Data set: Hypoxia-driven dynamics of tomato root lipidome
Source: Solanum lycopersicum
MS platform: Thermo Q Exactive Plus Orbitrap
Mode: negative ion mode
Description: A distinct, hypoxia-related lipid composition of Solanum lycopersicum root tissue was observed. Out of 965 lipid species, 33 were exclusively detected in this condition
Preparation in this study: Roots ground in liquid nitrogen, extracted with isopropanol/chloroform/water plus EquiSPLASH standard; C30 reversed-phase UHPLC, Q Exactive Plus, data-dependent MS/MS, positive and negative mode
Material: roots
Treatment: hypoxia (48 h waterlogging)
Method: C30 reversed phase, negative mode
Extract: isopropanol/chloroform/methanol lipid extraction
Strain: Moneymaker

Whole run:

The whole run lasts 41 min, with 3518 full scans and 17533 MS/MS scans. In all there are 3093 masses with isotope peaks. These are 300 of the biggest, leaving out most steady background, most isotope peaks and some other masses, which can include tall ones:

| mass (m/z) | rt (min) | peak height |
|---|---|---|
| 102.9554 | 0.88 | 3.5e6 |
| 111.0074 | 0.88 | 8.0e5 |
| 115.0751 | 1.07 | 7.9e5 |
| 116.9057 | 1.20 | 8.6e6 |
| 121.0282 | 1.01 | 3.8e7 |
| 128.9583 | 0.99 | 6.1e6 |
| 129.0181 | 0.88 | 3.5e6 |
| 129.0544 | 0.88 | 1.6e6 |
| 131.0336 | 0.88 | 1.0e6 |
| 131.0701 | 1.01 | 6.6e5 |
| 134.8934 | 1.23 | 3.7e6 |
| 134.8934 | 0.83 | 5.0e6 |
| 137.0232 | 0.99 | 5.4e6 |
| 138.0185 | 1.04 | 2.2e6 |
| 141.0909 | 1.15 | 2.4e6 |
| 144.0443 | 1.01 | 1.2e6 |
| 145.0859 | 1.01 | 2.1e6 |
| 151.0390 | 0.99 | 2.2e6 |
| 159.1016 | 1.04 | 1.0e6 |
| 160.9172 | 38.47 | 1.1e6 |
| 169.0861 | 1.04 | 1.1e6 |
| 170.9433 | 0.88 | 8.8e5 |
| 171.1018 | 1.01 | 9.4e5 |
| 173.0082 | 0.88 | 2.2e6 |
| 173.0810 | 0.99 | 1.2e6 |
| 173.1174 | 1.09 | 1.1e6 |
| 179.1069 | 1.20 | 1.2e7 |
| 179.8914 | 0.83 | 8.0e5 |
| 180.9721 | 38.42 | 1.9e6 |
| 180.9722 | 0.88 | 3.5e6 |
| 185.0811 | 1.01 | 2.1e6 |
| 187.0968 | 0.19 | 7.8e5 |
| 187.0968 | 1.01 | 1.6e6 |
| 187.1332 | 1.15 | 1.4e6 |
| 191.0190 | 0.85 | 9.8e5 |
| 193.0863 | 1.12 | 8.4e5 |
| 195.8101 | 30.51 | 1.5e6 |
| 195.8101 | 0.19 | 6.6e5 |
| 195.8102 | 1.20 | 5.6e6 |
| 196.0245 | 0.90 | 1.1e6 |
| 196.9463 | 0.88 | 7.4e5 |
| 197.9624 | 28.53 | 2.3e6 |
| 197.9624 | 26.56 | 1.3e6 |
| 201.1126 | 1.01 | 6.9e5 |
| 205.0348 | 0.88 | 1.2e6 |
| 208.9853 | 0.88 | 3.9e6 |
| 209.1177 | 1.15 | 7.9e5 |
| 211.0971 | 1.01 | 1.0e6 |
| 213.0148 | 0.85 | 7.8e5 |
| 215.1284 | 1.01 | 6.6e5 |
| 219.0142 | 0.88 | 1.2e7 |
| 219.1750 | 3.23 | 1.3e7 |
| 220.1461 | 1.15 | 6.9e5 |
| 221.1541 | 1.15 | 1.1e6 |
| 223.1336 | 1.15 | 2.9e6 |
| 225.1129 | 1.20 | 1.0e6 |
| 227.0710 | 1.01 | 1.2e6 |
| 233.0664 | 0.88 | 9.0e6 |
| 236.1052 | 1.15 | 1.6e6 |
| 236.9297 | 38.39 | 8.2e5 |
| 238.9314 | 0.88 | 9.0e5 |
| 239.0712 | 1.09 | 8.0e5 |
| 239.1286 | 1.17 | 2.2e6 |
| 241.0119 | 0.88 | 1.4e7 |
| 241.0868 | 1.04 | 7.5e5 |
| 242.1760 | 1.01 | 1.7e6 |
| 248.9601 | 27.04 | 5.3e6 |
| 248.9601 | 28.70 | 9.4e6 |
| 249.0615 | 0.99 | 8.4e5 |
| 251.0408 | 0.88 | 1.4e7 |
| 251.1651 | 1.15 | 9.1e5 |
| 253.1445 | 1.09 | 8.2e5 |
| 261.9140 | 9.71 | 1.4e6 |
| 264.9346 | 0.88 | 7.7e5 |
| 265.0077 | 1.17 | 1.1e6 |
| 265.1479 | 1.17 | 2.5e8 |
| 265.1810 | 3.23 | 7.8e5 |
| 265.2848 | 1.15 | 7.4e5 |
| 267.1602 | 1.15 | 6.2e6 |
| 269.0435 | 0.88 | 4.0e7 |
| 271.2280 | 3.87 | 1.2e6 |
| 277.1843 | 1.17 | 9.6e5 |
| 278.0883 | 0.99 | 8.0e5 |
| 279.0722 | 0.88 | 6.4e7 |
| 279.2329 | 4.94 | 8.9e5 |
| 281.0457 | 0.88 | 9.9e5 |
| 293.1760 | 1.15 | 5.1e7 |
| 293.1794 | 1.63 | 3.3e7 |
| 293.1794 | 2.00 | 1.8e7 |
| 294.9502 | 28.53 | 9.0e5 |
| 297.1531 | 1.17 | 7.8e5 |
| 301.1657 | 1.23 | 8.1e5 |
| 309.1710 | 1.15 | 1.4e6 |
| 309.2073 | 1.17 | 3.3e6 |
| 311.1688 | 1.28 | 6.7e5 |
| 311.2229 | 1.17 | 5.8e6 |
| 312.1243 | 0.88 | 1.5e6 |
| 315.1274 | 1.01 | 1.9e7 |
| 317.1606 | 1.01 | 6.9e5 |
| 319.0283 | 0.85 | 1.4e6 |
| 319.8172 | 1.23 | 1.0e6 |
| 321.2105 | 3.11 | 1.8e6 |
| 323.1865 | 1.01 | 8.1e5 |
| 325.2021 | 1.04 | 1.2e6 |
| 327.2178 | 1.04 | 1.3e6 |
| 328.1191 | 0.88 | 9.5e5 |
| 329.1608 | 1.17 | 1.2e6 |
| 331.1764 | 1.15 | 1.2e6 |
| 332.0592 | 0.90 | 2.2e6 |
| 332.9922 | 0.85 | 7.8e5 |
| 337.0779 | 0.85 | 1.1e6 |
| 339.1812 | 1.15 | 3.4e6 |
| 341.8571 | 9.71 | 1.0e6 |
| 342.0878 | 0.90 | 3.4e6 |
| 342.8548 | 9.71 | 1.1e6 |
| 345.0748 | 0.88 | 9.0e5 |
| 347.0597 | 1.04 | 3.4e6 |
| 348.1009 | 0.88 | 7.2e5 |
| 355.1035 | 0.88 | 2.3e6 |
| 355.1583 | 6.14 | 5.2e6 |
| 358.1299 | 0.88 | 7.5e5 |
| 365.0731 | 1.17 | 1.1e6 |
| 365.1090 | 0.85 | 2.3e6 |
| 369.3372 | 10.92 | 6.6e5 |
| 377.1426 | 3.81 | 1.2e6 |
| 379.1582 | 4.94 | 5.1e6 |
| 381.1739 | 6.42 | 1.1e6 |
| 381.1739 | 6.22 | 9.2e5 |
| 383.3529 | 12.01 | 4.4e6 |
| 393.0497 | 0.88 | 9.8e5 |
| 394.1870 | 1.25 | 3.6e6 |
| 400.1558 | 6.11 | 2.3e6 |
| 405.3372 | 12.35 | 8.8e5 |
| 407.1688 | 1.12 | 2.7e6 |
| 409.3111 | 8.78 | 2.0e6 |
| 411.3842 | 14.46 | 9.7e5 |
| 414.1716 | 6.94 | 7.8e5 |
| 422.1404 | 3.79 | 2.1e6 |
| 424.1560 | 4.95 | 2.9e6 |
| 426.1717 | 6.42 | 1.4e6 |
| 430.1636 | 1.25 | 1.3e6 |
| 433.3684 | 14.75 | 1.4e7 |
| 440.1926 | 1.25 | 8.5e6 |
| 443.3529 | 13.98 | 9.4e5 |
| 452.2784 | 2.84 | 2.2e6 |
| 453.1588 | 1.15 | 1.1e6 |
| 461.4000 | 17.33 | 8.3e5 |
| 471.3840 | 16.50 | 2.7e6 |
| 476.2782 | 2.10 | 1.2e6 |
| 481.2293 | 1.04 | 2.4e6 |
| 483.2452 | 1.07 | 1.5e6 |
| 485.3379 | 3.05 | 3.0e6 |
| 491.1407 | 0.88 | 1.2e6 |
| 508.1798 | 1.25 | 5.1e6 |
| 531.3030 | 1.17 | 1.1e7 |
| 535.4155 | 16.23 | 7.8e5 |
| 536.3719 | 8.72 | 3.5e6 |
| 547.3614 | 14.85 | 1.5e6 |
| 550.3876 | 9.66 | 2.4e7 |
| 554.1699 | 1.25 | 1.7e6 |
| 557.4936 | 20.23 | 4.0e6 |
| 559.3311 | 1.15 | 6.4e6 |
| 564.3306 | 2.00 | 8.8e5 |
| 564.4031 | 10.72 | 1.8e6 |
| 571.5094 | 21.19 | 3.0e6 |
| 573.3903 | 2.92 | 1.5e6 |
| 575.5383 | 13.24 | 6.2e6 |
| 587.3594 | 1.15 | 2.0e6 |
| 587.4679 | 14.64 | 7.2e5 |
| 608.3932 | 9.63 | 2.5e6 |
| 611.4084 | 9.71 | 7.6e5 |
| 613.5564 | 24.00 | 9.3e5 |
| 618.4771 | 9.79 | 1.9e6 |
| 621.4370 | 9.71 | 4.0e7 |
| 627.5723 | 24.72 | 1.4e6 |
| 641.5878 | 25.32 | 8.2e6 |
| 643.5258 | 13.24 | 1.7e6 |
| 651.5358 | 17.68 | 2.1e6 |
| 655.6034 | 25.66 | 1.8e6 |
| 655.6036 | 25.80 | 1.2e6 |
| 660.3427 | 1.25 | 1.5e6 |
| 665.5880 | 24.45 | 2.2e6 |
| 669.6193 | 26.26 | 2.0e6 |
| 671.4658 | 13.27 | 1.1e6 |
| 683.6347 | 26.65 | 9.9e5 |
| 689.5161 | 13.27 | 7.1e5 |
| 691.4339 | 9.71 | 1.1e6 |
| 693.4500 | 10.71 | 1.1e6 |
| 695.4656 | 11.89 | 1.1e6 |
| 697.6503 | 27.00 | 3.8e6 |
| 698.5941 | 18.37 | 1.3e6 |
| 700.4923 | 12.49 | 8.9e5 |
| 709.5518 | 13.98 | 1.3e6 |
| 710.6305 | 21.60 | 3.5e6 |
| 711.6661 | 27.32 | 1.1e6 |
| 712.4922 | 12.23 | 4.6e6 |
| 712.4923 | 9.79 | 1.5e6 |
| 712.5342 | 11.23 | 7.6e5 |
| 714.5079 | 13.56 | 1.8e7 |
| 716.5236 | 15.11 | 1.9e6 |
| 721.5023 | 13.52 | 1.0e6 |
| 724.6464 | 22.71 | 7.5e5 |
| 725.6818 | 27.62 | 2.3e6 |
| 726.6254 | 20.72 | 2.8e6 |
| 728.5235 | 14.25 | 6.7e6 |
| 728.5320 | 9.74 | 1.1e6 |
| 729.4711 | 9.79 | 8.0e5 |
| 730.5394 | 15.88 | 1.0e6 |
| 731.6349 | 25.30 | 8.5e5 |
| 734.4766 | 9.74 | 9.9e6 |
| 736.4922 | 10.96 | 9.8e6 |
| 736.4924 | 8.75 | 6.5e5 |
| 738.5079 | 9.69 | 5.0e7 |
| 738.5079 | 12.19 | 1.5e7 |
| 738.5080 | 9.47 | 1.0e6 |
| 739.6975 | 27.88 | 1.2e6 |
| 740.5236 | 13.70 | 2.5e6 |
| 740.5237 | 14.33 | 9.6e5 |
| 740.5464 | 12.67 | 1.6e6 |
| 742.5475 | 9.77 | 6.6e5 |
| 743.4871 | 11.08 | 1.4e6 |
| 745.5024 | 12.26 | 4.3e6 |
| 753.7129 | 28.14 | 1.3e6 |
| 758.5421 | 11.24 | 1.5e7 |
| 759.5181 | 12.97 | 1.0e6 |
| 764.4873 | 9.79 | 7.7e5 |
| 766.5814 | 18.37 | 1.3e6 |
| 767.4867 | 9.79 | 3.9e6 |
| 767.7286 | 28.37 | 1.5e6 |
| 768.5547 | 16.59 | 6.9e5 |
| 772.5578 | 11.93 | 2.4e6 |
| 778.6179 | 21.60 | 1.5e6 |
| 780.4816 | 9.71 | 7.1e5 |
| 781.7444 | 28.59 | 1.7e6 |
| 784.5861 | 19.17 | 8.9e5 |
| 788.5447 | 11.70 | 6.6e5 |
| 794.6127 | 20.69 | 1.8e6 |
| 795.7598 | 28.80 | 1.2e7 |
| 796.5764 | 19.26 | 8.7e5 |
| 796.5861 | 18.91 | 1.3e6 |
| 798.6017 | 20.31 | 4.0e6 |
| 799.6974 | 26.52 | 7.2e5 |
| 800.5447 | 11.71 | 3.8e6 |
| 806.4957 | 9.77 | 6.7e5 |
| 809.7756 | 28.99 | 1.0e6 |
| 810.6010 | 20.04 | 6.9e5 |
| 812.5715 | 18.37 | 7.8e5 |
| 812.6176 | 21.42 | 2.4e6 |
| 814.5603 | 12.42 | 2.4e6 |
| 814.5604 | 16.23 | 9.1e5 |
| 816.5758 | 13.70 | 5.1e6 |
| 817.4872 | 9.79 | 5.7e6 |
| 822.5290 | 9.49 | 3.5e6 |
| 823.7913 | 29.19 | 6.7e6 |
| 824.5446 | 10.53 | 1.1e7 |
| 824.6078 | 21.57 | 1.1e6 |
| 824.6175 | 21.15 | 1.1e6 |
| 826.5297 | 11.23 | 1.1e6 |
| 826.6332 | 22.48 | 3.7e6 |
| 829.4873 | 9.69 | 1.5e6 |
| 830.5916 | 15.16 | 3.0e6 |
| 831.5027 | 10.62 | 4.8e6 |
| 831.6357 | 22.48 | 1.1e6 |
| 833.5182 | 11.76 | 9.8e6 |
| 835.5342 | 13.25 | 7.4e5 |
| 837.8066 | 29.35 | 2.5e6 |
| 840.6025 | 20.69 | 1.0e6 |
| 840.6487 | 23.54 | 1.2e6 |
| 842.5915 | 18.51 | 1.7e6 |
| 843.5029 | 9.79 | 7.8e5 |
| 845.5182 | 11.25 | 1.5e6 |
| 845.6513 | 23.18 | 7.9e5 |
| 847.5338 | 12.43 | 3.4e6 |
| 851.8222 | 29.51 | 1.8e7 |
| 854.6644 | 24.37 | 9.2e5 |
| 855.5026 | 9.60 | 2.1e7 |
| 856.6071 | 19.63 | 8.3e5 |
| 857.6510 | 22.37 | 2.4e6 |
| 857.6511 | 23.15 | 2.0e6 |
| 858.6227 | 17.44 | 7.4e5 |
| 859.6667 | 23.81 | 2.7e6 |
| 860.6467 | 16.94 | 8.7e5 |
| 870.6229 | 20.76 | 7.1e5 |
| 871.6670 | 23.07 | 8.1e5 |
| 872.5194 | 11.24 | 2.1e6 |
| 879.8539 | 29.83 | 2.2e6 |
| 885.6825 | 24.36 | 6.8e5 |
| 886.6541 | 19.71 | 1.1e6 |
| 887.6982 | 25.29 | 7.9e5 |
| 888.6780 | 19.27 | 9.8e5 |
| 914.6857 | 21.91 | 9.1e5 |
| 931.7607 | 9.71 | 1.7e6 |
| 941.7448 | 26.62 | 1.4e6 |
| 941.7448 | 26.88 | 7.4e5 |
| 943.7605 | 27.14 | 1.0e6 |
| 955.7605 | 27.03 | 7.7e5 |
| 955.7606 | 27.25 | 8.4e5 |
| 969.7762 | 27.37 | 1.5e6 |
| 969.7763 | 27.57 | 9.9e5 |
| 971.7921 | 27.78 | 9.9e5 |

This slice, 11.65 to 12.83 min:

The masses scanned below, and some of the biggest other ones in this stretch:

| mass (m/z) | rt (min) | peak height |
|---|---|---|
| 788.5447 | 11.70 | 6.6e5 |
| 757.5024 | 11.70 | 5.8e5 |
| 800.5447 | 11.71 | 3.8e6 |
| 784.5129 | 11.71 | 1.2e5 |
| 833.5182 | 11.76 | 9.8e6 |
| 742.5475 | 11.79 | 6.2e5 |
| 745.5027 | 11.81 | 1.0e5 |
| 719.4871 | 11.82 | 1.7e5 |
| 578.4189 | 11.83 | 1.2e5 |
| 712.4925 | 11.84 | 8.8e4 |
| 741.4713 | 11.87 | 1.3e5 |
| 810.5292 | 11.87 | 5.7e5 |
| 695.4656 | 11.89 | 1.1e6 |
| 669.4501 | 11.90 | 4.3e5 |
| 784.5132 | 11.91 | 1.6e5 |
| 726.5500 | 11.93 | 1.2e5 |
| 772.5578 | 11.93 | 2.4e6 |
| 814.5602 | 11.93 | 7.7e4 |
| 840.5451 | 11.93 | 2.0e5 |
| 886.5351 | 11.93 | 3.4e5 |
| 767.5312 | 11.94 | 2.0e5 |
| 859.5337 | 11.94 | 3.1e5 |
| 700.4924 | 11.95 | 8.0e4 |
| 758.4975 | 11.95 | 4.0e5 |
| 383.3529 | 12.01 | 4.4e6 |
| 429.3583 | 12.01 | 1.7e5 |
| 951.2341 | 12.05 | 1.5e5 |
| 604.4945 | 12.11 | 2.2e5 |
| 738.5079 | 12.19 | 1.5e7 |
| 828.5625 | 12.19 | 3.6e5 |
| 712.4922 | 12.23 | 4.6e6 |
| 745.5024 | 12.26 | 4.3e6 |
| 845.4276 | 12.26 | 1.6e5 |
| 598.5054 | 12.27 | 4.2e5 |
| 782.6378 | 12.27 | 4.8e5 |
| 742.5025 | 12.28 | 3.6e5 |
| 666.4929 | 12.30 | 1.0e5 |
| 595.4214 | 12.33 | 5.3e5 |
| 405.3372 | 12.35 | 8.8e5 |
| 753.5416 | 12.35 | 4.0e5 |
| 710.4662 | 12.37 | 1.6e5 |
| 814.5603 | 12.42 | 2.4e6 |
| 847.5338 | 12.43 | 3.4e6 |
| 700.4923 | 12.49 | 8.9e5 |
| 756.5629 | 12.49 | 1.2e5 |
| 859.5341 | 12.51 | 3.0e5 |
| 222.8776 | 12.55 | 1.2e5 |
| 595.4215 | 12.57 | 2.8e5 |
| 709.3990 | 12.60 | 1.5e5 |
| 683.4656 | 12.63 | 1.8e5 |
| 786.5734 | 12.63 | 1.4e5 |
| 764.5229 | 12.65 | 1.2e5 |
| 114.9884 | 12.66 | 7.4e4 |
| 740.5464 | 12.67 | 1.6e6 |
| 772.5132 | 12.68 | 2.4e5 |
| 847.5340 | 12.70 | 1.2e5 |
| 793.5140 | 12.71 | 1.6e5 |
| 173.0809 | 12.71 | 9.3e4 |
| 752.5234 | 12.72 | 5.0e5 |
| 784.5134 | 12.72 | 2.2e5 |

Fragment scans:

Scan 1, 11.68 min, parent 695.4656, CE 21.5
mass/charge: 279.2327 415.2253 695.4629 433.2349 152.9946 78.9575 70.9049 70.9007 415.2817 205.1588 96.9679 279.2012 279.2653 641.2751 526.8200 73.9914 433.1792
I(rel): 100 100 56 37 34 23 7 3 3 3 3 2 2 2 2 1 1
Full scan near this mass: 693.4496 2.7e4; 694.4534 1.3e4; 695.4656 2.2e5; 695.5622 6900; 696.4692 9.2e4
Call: phosphatidic acid; PA 18:2_18:2; C39H69O8P; [M-H]-.
Peak formulas, by exact mass:
695.4629 C39H68O8P- precursor
433.2349 C21H38O7P-
415.2253 C21H36O6P-
279.2327 C18H31O2-

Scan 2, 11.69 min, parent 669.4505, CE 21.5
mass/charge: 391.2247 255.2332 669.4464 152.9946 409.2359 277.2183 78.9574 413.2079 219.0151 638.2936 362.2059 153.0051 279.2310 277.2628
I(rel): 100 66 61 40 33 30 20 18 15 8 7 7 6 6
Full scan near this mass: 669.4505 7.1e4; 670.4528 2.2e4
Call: phosphatidic acid; PA 16:0_18:3; C37H67O8P; [M-H]-.
Peak formulas, by exact mass:
669.4464 C37H66O8P- precursor
409.2359 C19H38O7P-
391.2247 C19H36O6P-
255.2332 C16H31O2-

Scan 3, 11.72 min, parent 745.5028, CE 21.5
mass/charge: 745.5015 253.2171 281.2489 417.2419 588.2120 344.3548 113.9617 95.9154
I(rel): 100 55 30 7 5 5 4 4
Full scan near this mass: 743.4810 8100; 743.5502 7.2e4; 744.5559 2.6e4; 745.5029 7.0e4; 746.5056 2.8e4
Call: Likely formula C40H75O10P ([M-H]-, ion C40H74O10P-). Class: Glycerophospholipids.
Peak formulas, by exact mass:
745.5015 C40H74O10P- precursor
417.2419 C21H38O6P-
281.2489 C18H33O2-
253.2171 C16H29O2-

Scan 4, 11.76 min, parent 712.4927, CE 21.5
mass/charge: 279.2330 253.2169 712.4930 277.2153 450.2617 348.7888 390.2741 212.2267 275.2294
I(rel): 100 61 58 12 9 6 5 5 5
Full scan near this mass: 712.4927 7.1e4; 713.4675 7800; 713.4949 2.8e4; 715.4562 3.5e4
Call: Likely formula C39H72NO8P ([M-H]-, ion C39H71NO8P-).
Peak formulas, by exact mass:
712.4930 C39H71NO8P- precursor
450.2617 C21H41NO7P-
279.2330 C18H31O2-
253.2169 C16H29O2-

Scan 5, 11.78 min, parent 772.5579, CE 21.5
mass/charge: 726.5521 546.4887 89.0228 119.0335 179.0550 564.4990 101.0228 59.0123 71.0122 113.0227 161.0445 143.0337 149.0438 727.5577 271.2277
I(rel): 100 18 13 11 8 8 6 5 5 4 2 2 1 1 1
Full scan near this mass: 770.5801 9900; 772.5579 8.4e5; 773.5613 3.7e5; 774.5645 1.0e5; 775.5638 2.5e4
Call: The ion is C42H78NO11-.
Peak formulas, by exact mass:
726.5521 C41H76NO9- (CH2O2 lost)
564.4990 C35H66NO4-
546.4887 C35H64NO3-
179.0550 C6H11O6-

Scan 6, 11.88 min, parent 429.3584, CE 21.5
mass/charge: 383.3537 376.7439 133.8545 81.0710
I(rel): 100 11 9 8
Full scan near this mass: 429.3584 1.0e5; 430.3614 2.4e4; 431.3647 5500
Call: The ion is C25H49O5-.
Peak formulas, by exact mass:
383.3537 C24H47O3- (CH2O2 lost)
81.0710 C6H9-

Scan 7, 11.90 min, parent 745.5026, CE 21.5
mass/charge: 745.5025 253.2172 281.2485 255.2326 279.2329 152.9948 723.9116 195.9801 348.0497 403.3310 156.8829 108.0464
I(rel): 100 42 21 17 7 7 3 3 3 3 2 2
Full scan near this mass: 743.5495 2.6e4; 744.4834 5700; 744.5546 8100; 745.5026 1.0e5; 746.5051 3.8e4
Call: Level 3: PG 34:2 | C40H75O10P | [M-H]-.
Peak formulas, by exact mass:
745.5025 C40H74O10P- precursor
281.2485 C18H33O2-
279.2329 C18H31O2-
255.2326 C16H31O2-
253.2172 C16H29O2-
152.9948 C3H6O5P-

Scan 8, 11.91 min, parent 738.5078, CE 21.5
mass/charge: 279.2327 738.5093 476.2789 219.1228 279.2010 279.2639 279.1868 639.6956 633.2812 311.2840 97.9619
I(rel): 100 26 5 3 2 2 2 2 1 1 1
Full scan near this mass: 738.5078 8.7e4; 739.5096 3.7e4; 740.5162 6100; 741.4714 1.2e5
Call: [M-H]- of PE 36:4, C41H74NO8P.
Peak formulas, by exact mass:
738.5093 C41H73NO8P- precursor
476.2789 C23H43NO7P-
279.2327 C18H31O2-

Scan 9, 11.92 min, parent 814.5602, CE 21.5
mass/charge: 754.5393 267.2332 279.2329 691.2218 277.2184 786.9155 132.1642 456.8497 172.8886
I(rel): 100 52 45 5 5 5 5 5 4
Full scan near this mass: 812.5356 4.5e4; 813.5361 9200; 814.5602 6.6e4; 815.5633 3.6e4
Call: Fragments are those of a phosphatidylcholine. Mass fits PC 17:1_18:2, C43H80NO8P, as [M+HCOO]-.
Peak formulas, by exact mass:
754.5393 C42H77NO8P- (C2H4O2 lost)
279.2329 C18H31O2-
267.2332 C17H31O2-

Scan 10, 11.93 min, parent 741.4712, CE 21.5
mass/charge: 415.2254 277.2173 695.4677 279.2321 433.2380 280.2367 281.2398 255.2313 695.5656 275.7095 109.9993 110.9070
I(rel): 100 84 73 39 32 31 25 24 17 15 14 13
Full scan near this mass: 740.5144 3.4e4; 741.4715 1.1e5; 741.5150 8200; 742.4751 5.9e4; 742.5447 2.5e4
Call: This mass peaks at the same time as that of scan 1, and the two masses fit one molecule, C39H69O8P, as [M-H]- there and [M+HCOO]- here. The ion is then C40H70O10P-.
Peak formulas, by exact mass:
415.2254 C21H36O6P-
279.2321 C18H31O2-
277.2173 C18H29O2-

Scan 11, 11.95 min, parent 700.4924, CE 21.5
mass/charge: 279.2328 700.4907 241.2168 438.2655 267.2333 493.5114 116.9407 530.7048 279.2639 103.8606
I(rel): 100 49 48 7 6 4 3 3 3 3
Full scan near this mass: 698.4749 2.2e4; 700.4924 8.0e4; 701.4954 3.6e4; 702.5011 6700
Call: Best ion formula, uncertain: C38H71NO8P-.
Peak formulas, by exact mass:
700.4907 C38H71NO8P- precursor
279.2328 C18H31O2-
267.2333 C17H31O2-
241.2168 C15H29O2-

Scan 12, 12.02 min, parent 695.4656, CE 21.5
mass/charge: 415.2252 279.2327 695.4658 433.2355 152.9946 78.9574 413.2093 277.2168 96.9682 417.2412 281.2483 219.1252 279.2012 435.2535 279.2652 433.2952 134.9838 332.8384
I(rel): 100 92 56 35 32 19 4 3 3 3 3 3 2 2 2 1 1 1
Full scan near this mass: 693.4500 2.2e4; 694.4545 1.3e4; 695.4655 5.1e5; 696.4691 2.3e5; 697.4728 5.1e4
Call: Lipid: PA 18:2_18:2 (C39H69O8P, [M-H]-).
Peak formulas, by exact mass:
695.4658 C39H68O8P- precursor
433.2355 C21H38O7P-
415.2252 C21H36O6P-
279.2327 C18H31O2-

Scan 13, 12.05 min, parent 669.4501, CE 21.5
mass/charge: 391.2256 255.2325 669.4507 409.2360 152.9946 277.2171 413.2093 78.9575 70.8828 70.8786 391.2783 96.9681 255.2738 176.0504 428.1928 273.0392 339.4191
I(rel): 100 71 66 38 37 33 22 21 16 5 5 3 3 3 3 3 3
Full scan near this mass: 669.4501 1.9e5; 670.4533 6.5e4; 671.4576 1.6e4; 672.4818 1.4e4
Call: [M-H]- of PA 16:0_18:3, C37H67O8P (rule-based lipid annotation).
Peak formulas, by exact mass:
669.4507 C37H66O8P- precursor
413.2093 C21H34O6P-
409.2360 C19H38O7P-
391.2256 C19H36O6P-
277.2171 C18H29O2-
255.2325 C16H31O2-

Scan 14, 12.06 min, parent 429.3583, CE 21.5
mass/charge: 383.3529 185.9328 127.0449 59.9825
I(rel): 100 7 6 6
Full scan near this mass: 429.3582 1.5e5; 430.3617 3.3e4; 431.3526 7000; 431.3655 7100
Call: The ion is C25H49O5-.
Peak formulas, by exact mass:
383.3529 C24H47O3- (CH2O2 lost)

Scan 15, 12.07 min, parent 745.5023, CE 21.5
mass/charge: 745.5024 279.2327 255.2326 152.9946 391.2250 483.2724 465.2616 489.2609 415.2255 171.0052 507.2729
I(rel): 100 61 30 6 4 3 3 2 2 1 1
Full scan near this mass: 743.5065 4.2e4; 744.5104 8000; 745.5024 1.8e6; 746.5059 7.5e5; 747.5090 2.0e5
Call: [M-H]- of PG 16:0_18:2, C40H75O10P (rule-based lipid annotation).
Peak formulas, by exact mass:
745.5024 C40H74O10P- precursor
483.2724 C22H44O9P-
465.2616 C22H42O8P-
391.2250 C19H36O6P-
279.2327 C18H31O2-
255.2326 C16H31O2-

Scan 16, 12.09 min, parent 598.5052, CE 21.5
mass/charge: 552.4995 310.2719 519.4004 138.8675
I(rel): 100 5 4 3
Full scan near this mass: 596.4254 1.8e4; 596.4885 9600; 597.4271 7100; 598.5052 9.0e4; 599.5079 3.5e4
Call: The ion is C35H68NO6-. Class: Sphingolipids.
Peak formulas, by exact mass:
552.4995 C34H66NO4- (CH2O2 lost)

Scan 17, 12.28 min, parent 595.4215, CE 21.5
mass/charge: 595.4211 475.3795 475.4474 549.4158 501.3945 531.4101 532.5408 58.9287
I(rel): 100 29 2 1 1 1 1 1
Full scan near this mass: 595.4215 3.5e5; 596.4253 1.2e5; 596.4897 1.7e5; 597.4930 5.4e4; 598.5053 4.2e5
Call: Best ion formula, uncertain: C34H59O8-.
Peak formulas, by exact mass:
595.4211 C34H59O8- precursor
549.4158 C33H57O6- (CH2O2 lost)
475.3795 C30H51O4-

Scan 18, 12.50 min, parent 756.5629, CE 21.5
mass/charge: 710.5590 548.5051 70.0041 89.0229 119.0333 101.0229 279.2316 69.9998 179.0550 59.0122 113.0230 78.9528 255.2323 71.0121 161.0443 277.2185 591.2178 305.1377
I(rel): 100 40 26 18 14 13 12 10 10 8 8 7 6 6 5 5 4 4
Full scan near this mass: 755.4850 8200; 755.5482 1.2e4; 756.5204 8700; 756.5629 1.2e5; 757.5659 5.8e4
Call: The ion is C42H78NO10-.

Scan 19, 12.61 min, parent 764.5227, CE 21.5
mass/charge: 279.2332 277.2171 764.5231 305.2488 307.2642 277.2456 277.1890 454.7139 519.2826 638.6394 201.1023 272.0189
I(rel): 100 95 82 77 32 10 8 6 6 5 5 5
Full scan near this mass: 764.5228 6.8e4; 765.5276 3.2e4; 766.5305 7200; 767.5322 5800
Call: The ion is C43H75NO8P-.
Peak formulas, by exact mass:
764.5231 C43H75NO8P- precursor
307.2642 C20H35O2-
305.2488 C20H33O2-
279.2332 C18H31O2-
277.2171 C18H29O2-

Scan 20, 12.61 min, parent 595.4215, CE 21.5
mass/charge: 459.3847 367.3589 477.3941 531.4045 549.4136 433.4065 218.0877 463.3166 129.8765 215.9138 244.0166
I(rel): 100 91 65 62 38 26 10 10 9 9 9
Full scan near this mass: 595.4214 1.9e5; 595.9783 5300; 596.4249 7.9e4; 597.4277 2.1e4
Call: The ion is C34H59O8-.
Peak formulas, by exact mass:
531.4045 C33H55O5- (CH2O2 + H2O lost)
477.3941 C30H53O4-
459.3847 C30H51O3-

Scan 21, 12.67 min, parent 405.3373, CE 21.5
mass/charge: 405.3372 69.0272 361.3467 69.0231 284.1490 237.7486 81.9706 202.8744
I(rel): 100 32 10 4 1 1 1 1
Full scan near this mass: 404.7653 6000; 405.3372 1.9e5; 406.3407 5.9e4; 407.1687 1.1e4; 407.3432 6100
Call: The ion is C26H45O3-. A better scan would help confirm this.

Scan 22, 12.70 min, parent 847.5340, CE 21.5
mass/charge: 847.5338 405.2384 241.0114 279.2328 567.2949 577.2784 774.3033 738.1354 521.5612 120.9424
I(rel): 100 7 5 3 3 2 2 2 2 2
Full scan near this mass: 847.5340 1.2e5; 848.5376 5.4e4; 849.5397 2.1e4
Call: The ion is C44H80O13P-. A better scan would help confirm this.

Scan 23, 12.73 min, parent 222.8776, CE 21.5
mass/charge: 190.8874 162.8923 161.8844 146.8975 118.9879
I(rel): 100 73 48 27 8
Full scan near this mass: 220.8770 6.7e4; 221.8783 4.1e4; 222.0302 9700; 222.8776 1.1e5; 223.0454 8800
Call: Likely inorganic or metal-containing ion.

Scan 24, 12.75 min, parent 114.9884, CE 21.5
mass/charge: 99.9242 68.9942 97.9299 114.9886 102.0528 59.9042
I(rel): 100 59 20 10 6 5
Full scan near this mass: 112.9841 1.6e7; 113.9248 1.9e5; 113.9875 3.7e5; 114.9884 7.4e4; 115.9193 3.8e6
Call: Likely inorganic or metal-containing ion. A better scan would help confirm this. The spectrum may be mixed.

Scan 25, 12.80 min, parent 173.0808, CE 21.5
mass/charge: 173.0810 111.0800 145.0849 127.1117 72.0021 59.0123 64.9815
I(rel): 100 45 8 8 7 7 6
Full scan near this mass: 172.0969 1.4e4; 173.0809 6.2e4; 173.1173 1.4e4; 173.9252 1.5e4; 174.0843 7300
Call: Likely inorganic or metal-containing ion. A better scan would help confirm this.

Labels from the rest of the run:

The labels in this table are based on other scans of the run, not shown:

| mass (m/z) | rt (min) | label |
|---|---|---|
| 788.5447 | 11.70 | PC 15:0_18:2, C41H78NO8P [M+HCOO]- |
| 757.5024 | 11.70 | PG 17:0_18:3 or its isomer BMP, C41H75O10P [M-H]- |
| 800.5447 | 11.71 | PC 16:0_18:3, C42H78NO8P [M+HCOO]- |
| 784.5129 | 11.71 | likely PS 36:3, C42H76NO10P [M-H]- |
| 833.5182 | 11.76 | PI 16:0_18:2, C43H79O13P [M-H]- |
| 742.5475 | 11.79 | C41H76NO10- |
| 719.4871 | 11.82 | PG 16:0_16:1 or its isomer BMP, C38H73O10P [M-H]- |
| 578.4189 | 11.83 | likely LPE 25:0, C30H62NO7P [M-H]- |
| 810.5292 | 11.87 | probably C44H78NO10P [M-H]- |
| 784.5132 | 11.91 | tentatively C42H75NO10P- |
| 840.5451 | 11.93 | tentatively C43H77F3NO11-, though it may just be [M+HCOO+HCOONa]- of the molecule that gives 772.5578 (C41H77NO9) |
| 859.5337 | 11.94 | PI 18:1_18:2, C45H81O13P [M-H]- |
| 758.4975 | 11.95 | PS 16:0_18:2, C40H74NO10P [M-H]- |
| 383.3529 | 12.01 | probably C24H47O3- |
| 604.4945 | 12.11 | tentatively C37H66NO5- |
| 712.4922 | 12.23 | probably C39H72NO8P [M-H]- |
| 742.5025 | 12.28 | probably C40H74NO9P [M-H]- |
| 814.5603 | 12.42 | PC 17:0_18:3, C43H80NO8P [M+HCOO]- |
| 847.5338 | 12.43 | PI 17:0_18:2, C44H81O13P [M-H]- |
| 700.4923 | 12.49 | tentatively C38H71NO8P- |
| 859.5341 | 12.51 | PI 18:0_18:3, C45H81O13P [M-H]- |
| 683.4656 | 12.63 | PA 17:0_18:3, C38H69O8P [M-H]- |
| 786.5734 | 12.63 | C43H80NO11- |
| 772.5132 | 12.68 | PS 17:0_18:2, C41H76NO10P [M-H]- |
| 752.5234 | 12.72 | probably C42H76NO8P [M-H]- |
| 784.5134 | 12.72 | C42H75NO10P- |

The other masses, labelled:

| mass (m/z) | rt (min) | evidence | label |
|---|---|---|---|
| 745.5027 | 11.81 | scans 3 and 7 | PG 34:2 or its isomer BMP, C40H75O10P [M-H]- |
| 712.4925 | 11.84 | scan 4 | probably C39H72NO8P [M-H]- |
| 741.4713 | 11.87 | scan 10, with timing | probably [M+HCOO]- of the molecule that gives 695.4656 (PA 18:2_18:2) |
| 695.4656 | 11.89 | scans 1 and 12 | PA 18:2_18:2, C39H69O8P [M-H]- |
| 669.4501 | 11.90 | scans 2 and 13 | PA 16:0_18:3, C37H67O8P [M-H]- |
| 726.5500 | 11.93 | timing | probably [M-H]- of the molecule that gives 772.5578 (C41H77NO9) |
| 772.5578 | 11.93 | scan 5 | C42H78NO11-, which with 726.5500 fits [M+HCOO]- of C41H77NO9 |
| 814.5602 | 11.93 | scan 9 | PC 17:1_18:2, C43H80NO8P [M+HCOO]- |
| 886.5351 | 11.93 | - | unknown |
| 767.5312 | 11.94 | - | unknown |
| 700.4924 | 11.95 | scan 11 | tentatively C38H71NO8P- |
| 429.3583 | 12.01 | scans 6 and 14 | C25H49O5- |
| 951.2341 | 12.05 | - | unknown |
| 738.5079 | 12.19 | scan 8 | PE 36:4, C41H74NO8P [M-H]- |
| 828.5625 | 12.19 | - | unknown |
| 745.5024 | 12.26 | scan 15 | PG 16:0_18:2 or its isomer BMP, C40H75O10P [M-H]- |
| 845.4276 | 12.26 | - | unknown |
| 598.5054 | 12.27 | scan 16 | C35H68NO6- |
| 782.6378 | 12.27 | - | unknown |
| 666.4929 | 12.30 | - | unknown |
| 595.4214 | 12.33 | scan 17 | tentatively C34H59O8- |
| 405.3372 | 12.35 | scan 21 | probably C26H45O3- |
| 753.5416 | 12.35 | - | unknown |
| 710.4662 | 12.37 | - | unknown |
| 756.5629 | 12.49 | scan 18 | probably C42H78NO10- |
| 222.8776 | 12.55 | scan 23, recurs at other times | probably an inorganic or metal-containing ion (perhaps background, or a peak's tail) |
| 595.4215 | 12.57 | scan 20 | C34H59O8- |
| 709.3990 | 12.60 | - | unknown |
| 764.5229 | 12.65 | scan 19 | C43H75NO8P- |
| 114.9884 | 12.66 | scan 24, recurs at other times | probably an inorganic or metal-containing ion (perhaps background, or a peak's tail) |
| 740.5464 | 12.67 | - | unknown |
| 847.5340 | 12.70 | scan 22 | probably C44H80O13P- |
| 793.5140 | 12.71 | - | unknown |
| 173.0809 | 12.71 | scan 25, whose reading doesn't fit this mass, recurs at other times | unknown (perhaps background, or a peak's tail) |

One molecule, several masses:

- At 11.89 min, 2 masses probably come from one molecule, PA 18:2_18:2 (C39H69O8P): 695.4656 [M-H]- and 741.4713 [M+HCOO]-.
- At 11.93 min, 2 masses probably come from one molecule, C41H77NO9: 772.5578 [M+HCOO]- and 726.5500 [M-H]-.